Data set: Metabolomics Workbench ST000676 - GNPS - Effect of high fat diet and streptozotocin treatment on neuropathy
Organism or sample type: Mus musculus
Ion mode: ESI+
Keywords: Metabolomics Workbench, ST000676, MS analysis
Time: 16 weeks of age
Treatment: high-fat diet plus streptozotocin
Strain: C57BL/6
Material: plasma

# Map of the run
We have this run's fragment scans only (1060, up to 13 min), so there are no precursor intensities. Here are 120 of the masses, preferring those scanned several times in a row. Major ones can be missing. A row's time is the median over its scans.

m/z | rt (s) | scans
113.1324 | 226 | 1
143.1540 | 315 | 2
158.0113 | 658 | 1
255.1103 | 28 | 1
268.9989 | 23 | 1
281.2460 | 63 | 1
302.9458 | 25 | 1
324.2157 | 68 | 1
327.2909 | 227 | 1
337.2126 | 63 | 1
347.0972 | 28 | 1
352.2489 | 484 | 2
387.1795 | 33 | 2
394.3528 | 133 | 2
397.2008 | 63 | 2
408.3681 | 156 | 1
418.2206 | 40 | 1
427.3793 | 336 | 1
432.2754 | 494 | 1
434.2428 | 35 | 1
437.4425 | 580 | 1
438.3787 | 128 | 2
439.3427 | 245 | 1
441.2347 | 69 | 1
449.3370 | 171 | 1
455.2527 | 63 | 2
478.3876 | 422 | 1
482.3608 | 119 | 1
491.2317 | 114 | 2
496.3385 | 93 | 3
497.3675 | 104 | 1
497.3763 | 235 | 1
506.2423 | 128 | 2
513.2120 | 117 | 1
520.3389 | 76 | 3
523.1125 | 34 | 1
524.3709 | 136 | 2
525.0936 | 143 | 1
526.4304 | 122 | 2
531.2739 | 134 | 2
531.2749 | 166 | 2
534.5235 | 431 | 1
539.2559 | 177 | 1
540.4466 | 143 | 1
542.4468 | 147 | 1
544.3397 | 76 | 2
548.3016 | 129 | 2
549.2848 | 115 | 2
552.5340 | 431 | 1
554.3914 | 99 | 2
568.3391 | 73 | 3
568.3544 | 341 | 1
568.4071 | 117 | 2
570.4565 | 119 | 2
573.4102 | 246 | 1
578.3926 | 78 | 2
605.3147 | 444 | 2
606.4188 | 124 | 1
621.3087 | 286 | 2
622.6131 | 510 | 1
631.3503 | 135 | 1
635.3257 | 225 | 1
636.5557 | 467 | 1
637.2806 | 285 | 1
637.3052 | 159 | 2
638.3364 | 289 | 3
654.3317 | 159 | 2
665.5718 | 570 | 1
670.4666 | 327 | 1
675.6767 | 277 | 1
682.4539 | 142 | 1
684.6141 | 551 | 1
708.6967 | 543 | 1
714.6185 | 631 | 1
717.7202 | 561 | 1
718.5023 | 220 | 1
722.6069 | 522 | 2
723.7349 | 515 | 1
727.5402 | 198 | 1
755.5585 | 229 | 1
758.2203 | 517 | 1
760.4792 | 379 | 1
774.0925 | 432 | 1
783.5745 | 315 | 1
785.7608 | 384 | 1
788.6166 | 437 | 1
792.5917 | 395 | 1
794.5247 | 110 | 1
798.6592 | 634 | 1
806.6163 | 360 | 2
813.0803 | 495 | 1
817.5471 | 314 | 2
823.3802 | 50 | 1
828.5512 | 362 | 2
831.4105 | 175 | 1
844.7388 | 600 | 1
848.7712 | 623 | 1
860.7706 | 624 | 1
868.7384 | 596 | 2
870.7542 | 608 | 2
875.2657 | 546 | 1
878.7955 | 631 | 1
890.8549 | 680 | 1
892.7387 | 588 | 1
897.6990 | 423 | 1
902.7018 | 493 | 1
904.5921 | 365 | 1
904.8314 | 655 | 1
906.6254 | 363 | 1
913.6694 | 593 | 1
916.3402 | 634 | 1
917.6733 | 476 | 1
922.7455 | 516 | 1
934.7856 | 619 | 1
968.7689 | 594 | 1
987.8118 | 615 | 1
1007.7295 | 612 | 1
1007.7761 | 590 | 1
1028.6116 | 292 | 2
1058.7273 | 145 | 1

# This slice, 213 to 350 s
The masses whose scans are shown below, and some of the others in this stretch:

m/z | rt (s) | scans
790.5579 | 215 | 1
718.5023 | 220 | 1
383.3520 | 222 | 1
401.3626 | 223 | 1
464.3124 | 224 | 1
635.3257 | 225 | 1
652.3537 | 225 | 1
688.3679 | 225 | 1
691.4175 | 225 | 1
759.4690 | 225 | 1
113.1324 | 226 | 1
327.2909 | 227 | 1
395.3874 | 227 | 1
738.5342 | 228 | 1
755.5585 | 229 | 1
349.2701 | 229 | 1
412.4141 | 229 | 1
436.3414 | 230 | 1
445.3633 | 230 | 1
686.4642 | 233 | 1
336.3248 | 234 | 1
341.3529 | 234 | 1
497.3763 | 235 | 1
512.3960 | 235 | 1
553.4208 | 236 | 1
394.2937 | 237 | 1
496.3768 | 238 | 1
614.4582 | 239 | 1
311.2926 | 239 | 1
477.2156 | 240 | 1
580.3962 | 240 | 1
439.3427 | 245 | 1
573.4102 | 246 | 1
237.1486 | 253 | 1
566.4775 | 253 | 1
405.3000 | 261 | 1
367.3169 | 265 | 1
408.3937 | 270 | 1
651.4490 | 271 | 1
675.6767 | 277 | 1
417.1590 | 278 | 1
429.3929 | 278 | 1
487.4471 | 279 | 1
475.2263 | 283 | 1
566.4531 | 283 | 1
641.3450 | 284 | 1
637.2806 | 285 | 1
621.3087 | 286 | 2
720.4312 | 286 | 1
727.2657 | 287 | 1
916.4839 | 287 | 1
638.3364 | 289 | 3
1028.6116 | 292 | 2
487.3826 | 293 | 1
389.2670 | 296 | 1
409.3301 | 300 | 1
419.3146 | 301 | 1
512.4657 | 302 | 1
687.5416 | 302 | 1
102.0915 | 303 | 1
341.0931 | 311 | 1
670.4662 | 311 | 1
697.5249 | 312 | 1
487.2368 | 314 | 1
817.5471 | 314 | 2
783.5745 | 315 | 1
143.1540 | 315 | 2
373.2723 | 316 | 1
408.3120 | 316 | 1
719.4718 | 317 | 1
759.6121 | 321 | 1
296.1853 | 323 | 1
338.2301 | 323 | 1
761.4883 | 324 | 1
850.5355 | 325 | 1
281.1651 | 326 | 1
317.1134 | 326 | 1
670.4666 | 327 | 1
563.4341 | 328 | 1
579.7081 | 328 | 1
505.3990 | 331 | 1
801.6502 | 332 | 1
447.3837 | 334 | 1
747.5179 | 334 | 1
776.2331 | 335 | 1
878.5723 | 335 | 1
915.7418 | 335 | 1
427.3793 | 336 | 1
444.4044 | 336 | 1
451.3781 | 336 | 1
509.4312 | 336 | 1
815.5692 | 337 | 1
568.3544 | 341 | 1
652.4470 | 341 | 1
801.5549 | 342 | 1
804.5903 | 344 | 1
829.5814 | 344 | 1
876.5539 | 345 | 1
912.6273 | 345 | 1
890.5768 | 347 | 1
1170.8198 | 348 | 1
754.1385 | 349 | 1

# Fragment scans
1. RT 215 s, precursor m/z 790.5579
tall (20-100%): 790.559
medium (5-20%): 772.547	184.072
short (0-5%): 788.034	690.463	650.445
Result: Tentative composition C42H81NO10P+.
Peak assignments: m/z 790.559 C42H81NO10P+ precursor | m/z 772.547 C42H79NO9P+ loss of H2O | m/z 184.072 C5H15NO4P+

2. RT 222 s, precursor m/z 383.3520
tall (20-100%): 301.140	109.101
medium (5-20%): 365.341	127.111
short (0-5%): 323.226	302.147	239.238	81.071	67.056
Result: Tentative composition C24H47O3+.

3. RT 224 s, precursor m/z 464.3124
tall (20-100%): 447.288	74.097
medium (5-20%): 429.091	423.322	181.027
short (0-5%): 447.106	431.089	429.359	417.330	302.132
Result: Candidate ion formulas, none certain: C23H47NO6P+ 0.64. Under C23H47NO6P+: assigned ions: 447.288 C23H44O6P+, 74.097 C4H12N+.

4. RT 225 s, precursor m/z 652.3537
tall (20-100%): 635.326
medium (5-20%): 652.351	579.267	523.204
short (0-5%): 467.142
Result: Tentative composition C34H56NO7P2+.
Peak assignments: m/z 652.351 C34H56NO7P2+ precursor | m/z 635.326 C34H53O7P2+ loss of NH3

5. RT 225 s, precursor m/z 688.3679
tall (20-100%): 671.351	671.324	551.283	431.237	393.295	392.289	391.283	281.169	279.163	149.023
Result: No annotation.

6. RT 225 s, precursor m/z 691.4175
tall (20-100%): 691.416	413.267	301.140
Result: The ion is C40H60NaO8+. A better scan would help confirm this.
Peak assignments: m/z 691.416 C40H60NaO8+ precursor | m/z 301.140 C16H22NaO4+

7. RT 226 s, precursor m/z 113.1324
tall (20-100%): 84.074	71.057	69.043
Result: Tentative composition C8H17+.

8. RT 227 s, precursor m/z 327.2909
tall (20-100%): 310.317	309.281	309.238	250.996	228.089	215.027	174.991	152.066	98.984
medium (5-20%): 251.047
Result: Precursor loses H2O to 309.281.

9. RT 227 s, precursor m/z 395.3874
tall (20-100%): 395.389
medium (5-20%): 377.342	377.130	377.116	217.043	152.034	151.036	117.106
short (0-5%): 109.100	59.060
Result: Tentative composition C26H51O2+. A better scan would help confirm this.

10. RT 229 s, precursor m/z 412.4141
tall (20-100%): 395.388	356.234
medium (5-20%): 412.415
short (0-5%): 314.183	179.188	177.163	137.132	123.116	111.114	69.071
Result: Tentative composition C26H54NO2+. Another ion of the same compound would help confirm this.
Peak assignments: m/z 412.415 C26H54NO2+ precursor | m/z 395.388 C26H51O2+ loss of NH3

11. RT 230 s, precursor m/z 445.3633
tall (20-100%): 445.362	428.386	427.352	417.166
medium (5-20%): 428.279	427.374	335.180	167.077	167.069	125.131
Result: Precursor loses H2O to 427.352. By mass alone: 125.131 C9H17+.

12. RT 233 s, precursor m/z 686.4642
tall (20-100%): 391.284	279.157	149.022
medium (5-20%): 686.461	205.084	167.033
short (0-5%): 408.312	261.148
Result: Tentative composition C40H64NO8+. Another ion of the same compound would help confirm this.
Peak assignments: m/z 686.461 C40H64NO8+ precursor | m/z 408.312 C24H42NO4+ | m/z 391.284 C24H39O4+ | m/z 279.157 C16H23O4+ | m/z 205.084 C12H13O3+ | m/z 167.033 C8H7O4+ | m/z 149.022 C8H5O3+

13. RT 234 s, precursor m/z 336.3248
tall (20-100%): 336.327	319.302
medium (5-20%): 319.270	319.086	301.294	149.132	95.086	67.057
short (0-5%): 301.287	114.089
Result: Tentative composition C22H42NO+.

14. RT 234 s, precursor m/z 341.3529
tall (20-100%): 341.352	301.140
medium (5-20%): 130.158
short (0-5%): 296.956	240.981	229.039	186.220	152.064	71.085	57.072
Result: The ion is C21H45N2O+. A better scan would help confirm this.

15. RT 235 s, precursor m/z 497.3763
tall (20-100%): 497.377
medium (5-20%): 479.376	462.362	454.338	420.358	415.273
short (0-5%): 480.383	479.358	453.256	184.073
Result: Tentative composition C25H55NO6P+. What was isolated is the M+1 isotope of that ion.

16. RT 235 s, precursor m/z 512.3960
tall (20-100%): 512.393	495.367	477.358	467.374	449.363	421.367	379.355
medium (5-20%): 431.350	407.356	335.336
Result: Ion C29H54NO6+, likely [M+NH4]+ of C29H50O6; structure open.
Peak assignments: m/z 512.393 C29H54NO6+ precursor | m/z 495.367 C29H51O6+ loss of NH3 | m/z 477.358 C29H49O5+ loss of H2O + NH3 | m/z 467.374 C28H51O5+ loss of CH3NO | m/z 449.363 C28H49O4+ loss of CH5NO2 | m/z 431.350 C28H47O3+ | m/z 421.367 C27H49O3+ loss of C2H5NO3 | m/z 379.355 C25H47O2+

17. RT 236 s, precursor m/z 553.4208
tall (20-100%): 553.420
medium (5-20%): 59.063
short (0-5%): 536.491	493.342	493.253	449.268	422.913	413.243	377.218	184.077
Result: Tentative composition C31H57N2O6+. Another ion of the same compound would help confirm this.

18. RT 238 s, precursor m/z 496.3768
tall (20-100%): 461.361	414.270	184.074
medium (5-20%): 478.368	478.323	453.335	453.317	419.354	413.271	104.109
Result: The ion is C25H55NO6P+. Likely class: Glycerophospholipids.
Peak assignments: m/z 478.368 C25H53NO5P+ loss of H2O | m/z 453.335 C23H50O6P+ loss of C2H5N | m/z 184.074 C5H15NO4P+

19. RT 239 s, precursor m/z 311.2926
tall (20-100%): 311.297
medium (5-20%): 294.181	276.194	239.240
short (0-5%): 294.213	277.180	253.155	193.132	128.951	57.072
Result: No annotation.

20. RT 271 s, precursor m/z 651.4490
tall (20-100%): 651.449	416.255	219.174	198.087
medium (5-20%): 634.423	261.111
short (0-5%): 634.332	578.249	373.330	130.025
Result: Precursor loses NH3 to 634.423. Candidate ion formulas, none certain: C38H59N4O5+ 0.35.

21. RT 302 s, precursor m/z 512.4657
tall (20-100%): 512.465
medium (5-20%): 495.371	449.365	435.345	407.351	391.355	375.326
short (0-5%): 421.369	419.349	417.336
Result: Not annotated.

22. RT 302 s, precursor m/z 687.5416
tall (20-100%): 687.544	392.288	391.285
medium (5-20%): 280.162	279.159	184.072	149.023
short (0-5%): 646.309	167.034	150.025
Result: Tentative composition C38H76N2O6P+.

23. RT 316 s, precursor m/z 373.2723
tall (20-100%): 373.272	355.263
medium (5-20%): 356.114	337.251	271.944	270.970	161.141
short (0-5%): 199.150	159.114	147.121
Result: The ion is C24H37O3+.
Peak assignments: m/z 373.272 C24H37O3+ precursor | m/z 355.263 C24H35O2+ loss of H2O | m/z 337.251 C24H33O+ loss of 2 H2O

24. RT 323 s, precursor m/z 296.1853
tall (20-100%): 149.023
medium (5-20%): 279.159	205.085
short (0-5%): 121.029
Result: [M+NH4]+ of C16H22O4; a weak lead is Dibutyl phthalate, CCCCOC(=O)c1ccccc1C(=O)OCCCC or something close to it.
Peak assignments: m/z 279.159 C16H23O4+ loss of NH3 | m/z 149.023 C8H5O3+

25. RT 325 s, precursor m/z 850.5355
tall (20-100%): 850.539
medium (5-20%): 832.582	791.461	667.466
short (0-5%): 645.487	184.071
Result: Ion C48H78NNaO8P+, likely [M+Na]+ of C48H78NO8P; structure open. Likely class: Glycerophospholipids.
Peak assignments: m/z 850.539 C48H78NNaO8P+ precursor | m/z 791.461 C45H69NaO8P+ loss of C3H9N

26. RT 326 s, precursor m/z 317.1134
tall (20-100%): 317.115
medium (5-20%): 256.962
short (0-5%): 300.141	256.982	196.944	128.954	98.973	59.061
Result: Tentative composition C16H22KO4+. Another ion of the same compound would help confirm this.

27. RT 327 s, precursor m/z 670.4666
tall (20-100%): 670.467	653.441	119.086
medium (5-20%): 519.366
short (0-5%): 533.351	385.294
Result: Ion C40H64NO7+, likely [M+NH4]+ of C40H60O7; structure open.
Peak assignments: m/z 670.467 C40H64NO7+ precursor | m/z 653.441 C40H61O7+ loss of NH3 | m/z 519.366 C31H51O6+ | m/z 385.294 C22H41O5+ | m/z 119.086 C9H11+

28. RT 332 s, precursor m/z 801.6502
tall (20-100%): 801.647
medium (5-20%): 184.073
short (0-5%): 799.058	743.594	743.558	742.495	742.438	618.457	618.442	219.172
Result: Tentative composition C45H90N2O7P+. A better scan would help confirm this.
Peak assignments: m/z 801.647 C45H90N2O7P+ precursor | m/z 743.594 C43H84O7P+ loss of C2H6N2 | m/z 219.172 C15H23O+ | m/z 184.073 C5H15NO4P+

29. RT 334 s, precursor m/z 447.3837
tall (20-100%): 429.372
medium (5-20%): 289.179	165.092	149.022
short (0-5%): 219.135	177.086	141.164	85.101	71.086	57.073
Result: [M+H]+ of C29H50O3; a weak lead is Tocopherylquinone, CC1=C(C)C(=O)C(CCC(C)(O)CCCC(C)CCCC(C)CCCC(C)C)=C(C)C1=O or something close to it.
Peak assignments: m/z 429.372 C29H49O2+ loss of H2O | m/z 165.092 C10H13O2+

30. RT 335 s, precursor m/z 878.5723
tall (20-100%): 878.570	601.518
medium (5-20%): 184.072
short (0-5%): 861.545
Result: The ion is C45H85NO13P+.
Peak assignments: m/z 878.570 C45H85NO13P+ precursor | m/z 861.545 C45H82O13P+ loss of NH3 | m/z 601.518 C39H69O4+ | m/z 184.072 C5H15NO4P+

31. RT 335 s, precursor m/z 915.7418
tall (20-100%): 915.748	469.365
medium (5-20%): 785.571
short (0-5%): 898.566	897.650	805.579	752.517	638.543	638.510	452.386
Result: Elutes with scan 29, and together they fit one molecule, C29H50O3, as [M+H]+ there and [2M+Na]+ here. So this ion is probably C58H100NaO6+.

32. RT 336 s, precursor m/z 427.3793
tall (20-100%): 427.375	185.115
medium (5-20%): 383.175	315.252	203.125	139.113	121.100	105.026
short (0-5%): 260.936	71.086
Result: The ion is C26H51O4+. A better scan would help confirm this.

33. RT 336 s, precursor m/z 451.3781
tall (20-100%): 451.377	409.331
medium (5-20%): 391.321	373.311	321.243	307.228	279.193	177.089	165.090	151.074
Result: Precursor loses C3H6 to 409.331. Candidate ion formulas, none certain: C28H51O4+ 0.79. If right, neutral C28H50O4, [M+H]+. Under C28H51O4+: peaks explained: 409.331 C25H45O4+, 391.321 C25H43O3+, 373.311 C25H41O2+, 321.243 C20H33O3+, 307.228 C19H31O3+, 279.193 C17H27O3+, 177.089 C11H13O2+, 165.090 C10H13O2+, 151.074 C9H11O2+.

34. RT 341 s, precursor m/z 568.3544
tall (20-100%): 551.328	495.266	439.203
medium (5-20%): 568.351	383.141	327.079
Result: Ion C34H51NO4P+, likely [M+NH4]+ of C34H47O4P; structure open.
Chance of each structure for C34H47O4P [M+NH4]+: bis(2,4-ditert-butylphenyl) phenyl phosphate, CC(C)(C)c1ccc(OP(=O)(Oc2ccccc2)Oc2ccc(C(C)(C)C)cc2C(C)(C)C)c(C(C)(C)C)c1 22% | CC(C)(C)c1ccc(OP(=O)(Oc2ccc(C(C)(C)C)cc2)Oc2ccc(C(C)(C)C)cc2C(C)(C)C)cc1 (in silico) 12% | other 66%
Peak assignments: m/z 568.351 C34H51NO4P+ precursor | m/z 551.328 C34H48O4P+ loss of NH3 | m/z 495.266 C30H40O4P+ loss of C4H11N | m/z 439.203 C26H32O4P+ | m/z 383.141 C22H24O4P+ | m/z 327.079 C18H16O4P+

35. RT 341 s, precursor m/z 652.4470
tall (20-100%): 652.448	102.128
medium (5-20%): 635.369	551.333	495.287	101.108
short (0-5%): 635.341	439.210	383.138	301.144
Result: By mass alone: 102.128 C6H16N+, 101.108 C5H13N2+.

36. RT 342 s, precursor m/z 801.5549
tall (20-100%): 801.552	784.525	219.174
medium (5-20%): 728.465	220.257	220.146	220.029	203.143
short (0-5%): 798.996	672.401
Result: Tentatively Irganox 3114, CC(C)(C)c1cc(Cn2c(=O)n(Cc3cc(C(C)(C)C)c(O)c(C(C)(C)C)c3)c(=O)n(Cc3cc(C(C)(C)C)c(O)c(C(C)(C)C)c3)c2=O)cc(C(C)(C)C)c1O (C48H69N3O6, [M+NH4]+). Likely class: Benzene and substituted derivatives.
Chance of each structure for C48H69N3O6 [M+NH4]+: Irganox 3114, CC(C)(C)c1cc(Cn2c(=O)n(Cc3cc(C(C)(C)C)c(O)c(C(C)(C)C)c3)c(=O)n(Cc3cc(C(C)(C)C)c(O)c(C(C)(C)C)c3)c2=O)cc(C(C)(C)C)c1O 66% | other 34%
Peak assignments: m/z 801.552 C48H73N4O6+ precursor | m/z 784.525 C48H70N3O6+ loss of NH3 | m/z 728.465 C44H62N3O6+ loss of C4H11N | m/z 672.401 C40H54N3O6+ | m/z 219.174 C15H23O+ | m/z 203.143 C14H19O+

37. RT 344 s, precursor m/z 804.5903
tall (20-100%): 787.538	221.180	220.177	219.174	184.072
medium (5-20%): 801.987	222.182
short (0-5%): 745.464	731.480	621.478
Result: Formula only (level 4): ion C47H83NO7P+; adduct uncertain.
Peak assignments: m/z 219.174 C15H23O+ | m/z 184.072 C5H15NO4P+

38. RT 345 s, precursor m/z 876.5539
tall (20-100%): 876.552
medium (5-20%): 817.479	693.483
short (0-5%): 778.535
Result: Likely the lipid PC 42:10 (C50H80NO8P, [M+Na]+). A better scan would help confirm this.
Peak assignments: m/z 876.552 C50H80NNaO8P+ precursor | m/z 817.479 C47H71NaO8P+ loss of C3H9N

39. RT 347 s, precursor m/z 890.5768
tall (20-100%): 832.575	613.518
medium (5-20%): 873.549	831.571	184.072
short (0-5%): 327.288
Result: The ion is C46H85NO13P+. Likely class: Glycerophospholipids.
Peak assignments: m/z 873.549 C46H82O13P+ loss of NH3 | m/z 831.571 C45H84O11P+ loss of CHNO2 | m/z 613.518 C40H69O4+ | m/z 184.072 C5H15NO4P+

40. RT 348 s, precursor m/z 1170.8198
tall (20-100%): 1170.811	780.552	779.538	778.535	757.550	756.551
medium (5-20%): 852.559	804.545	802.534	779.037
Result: Tentative composition C61H108N11O11+. Another ion of the same compound would help confirm this.

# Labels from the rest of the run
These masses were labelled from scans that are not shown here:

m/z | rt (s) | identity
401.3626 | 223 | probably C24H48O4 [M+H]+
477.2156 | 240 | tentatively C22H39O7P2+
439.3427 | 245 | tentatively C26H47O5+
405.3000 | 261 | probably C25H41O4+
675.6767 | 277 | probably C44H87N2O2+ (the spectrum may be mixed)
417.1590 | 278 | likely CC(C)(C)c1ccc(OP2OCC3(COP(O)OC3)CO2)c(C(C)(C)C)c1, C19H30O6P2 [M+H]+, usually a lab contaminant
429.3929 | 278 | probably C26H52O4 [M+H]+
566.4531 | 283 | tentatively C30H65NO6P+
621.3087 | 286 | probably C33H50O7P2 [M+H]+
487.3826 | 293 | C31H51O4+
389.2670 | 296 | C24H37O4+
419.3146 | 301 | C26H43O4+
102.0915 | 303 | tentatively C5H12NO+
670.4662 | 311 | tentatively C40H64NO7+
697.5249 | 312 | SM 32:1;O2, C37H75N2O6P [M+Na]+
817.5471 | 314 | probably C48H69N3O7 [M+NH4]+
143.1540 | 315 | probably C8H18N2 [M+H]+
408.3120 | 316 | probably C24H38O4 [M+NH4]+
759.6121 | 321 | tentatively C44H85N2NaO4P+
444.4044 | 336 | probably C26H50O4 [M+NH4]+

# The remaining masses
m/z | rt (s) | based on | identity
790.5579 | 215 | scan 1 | tentatively C42H81NO10P+
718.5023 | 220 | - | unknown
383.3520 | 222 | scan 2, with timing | probably [M+H-H2O]+ of the molecule that gives 401.3626 (C24H48O4)
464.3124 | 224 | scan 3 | unknown
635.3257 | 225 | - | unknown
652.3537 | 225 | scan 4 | tentatively C34H56NO7P2+
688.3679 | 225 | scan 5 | unknown
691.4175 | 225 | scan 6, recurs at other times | probably C40H60NaO8+ (perhaps background, or a peak's tail)
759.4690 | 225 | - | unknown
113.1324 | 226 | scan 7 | tentatively C8H17+
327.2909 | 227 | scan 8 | unknown
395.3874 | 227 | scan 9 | tentatively C26H51O2+
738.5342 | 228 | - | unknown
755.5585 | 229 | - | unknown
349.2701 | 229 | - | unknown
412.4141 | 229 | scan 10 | tentatively C26H54NO2+
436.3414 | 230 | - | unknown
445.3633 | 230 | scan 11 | unknown
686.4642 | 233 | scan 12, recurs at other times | tentatively C40H64NO8+ (perhaps background, or a peak's tail)
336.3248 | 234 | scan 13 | tentatively C22H42NO+
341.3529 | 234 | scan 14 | probably C21H45N2O+
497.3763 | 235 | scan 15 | perhaps an isotope peak of C25H55NO6P+
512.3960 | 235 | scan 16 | probably C29H50O6 [M+NH4]+
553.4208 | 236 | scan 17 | tentatively C31H57N2O6+
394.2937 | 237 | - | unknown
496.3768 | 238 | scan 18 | C25H55NO6P+
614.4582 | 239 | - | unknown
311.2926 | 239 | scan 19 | unknown
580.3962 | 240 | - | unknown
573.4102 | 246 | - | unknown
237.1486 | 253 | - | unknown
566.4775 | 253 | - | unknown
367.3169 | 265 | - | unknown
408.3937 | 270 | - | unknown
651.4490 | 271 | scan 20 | unknown
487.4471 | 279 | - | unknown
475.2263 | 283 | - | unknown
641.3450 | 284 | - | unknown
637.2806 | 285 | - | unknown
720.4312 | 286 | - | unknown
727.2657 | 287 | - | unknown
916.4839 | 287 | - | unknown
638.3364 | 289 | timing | probably [M+NH4]+ of the molecule that gives 621.3087 (C33H50O7P2)
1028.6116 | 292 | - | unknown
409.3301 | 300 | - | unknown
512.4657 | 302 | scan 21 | unknown
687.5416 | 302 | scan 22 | tentatively C38H76N2O6P+
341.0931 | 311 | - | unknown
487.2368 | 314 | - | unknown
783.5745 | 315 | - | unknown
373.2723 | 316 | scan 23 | C24H37O3+
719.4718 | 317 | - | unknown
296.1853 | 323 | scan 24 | tentatively Dibutyl phthalate or an isomer, C16H22O4 [M+NH4]+, usually a lab contaminant
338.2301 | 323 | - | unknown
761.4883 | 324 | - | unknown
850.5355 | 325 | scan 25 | probably C48H78NO8P [M+Na]+
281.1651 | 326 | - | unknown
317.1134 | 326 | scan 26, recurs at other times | tentatively C16H22KO4+ (perhaps background, or a peak's tail)
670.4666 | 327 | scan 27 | probably C40H60O7 [M+NH4]+
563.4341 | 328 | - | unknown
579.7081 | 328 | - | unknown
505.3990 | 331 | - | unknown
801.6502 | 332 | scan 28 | tentatively C45H90N2O7P+
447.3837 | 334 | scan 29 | tentatively Tocopherylquinone or an isomer, C29H50O3 [M+H]+
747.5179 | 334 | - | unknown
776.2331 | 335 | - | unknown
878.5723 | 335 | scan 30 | C45H85NO13P+
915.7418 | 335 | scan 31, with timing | probably [2M+Na]+ of the molecule that gives 447.3837 (tentatively Tocopherylquinone or an isomer)
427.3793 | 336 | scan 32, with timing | probably [M+H]+ of the molecule that gives 444.4044 (C26H50O4)
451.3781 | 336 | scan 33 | unknown
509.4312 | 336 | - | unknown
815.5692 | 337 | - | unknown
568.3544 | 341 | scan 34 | probably C34H47O4P [M+NH4]+
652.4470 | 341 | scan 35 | unknown
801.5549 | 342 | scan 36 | tentatively Irganox 3114, C48H69N3O6 [M+NH4]+, usually a lab contaminant
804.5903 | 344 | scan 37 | C47H83NO7P+
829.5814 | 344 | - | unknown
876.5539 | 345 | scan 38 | likely PC 42:10, C50H80NO8P [M+Na]+
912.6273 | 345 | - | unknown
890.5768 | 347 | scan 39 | C46H85NO13P+
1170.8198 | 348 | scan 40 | tentatively C61H108N11O11+
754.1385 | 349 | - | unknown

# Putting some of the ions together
- At 223 s, 2 masses probably come from one molecule, C24H48O4: 401.3626 [M+H]+ and 383.3520 [M+H-H2O]+.
- At 286 s, 2 masses probably come from one molecule, C33H50O7P2: 621.3087 [M+H]+ and 638.3364 [M+NH4]+.
- At 334 s, 2 masses probably come from one molecule, tentatively Tocopherylquinone or an isomer (C29H50O3): 447.3837 [M+H]+ and 915.7418 [2M+Na]+.
- At 336 s, 2 masses probably come from one molecule, C26H50O4: 444.4044 [M+NH4]+ and 427.3793 [M+H]+.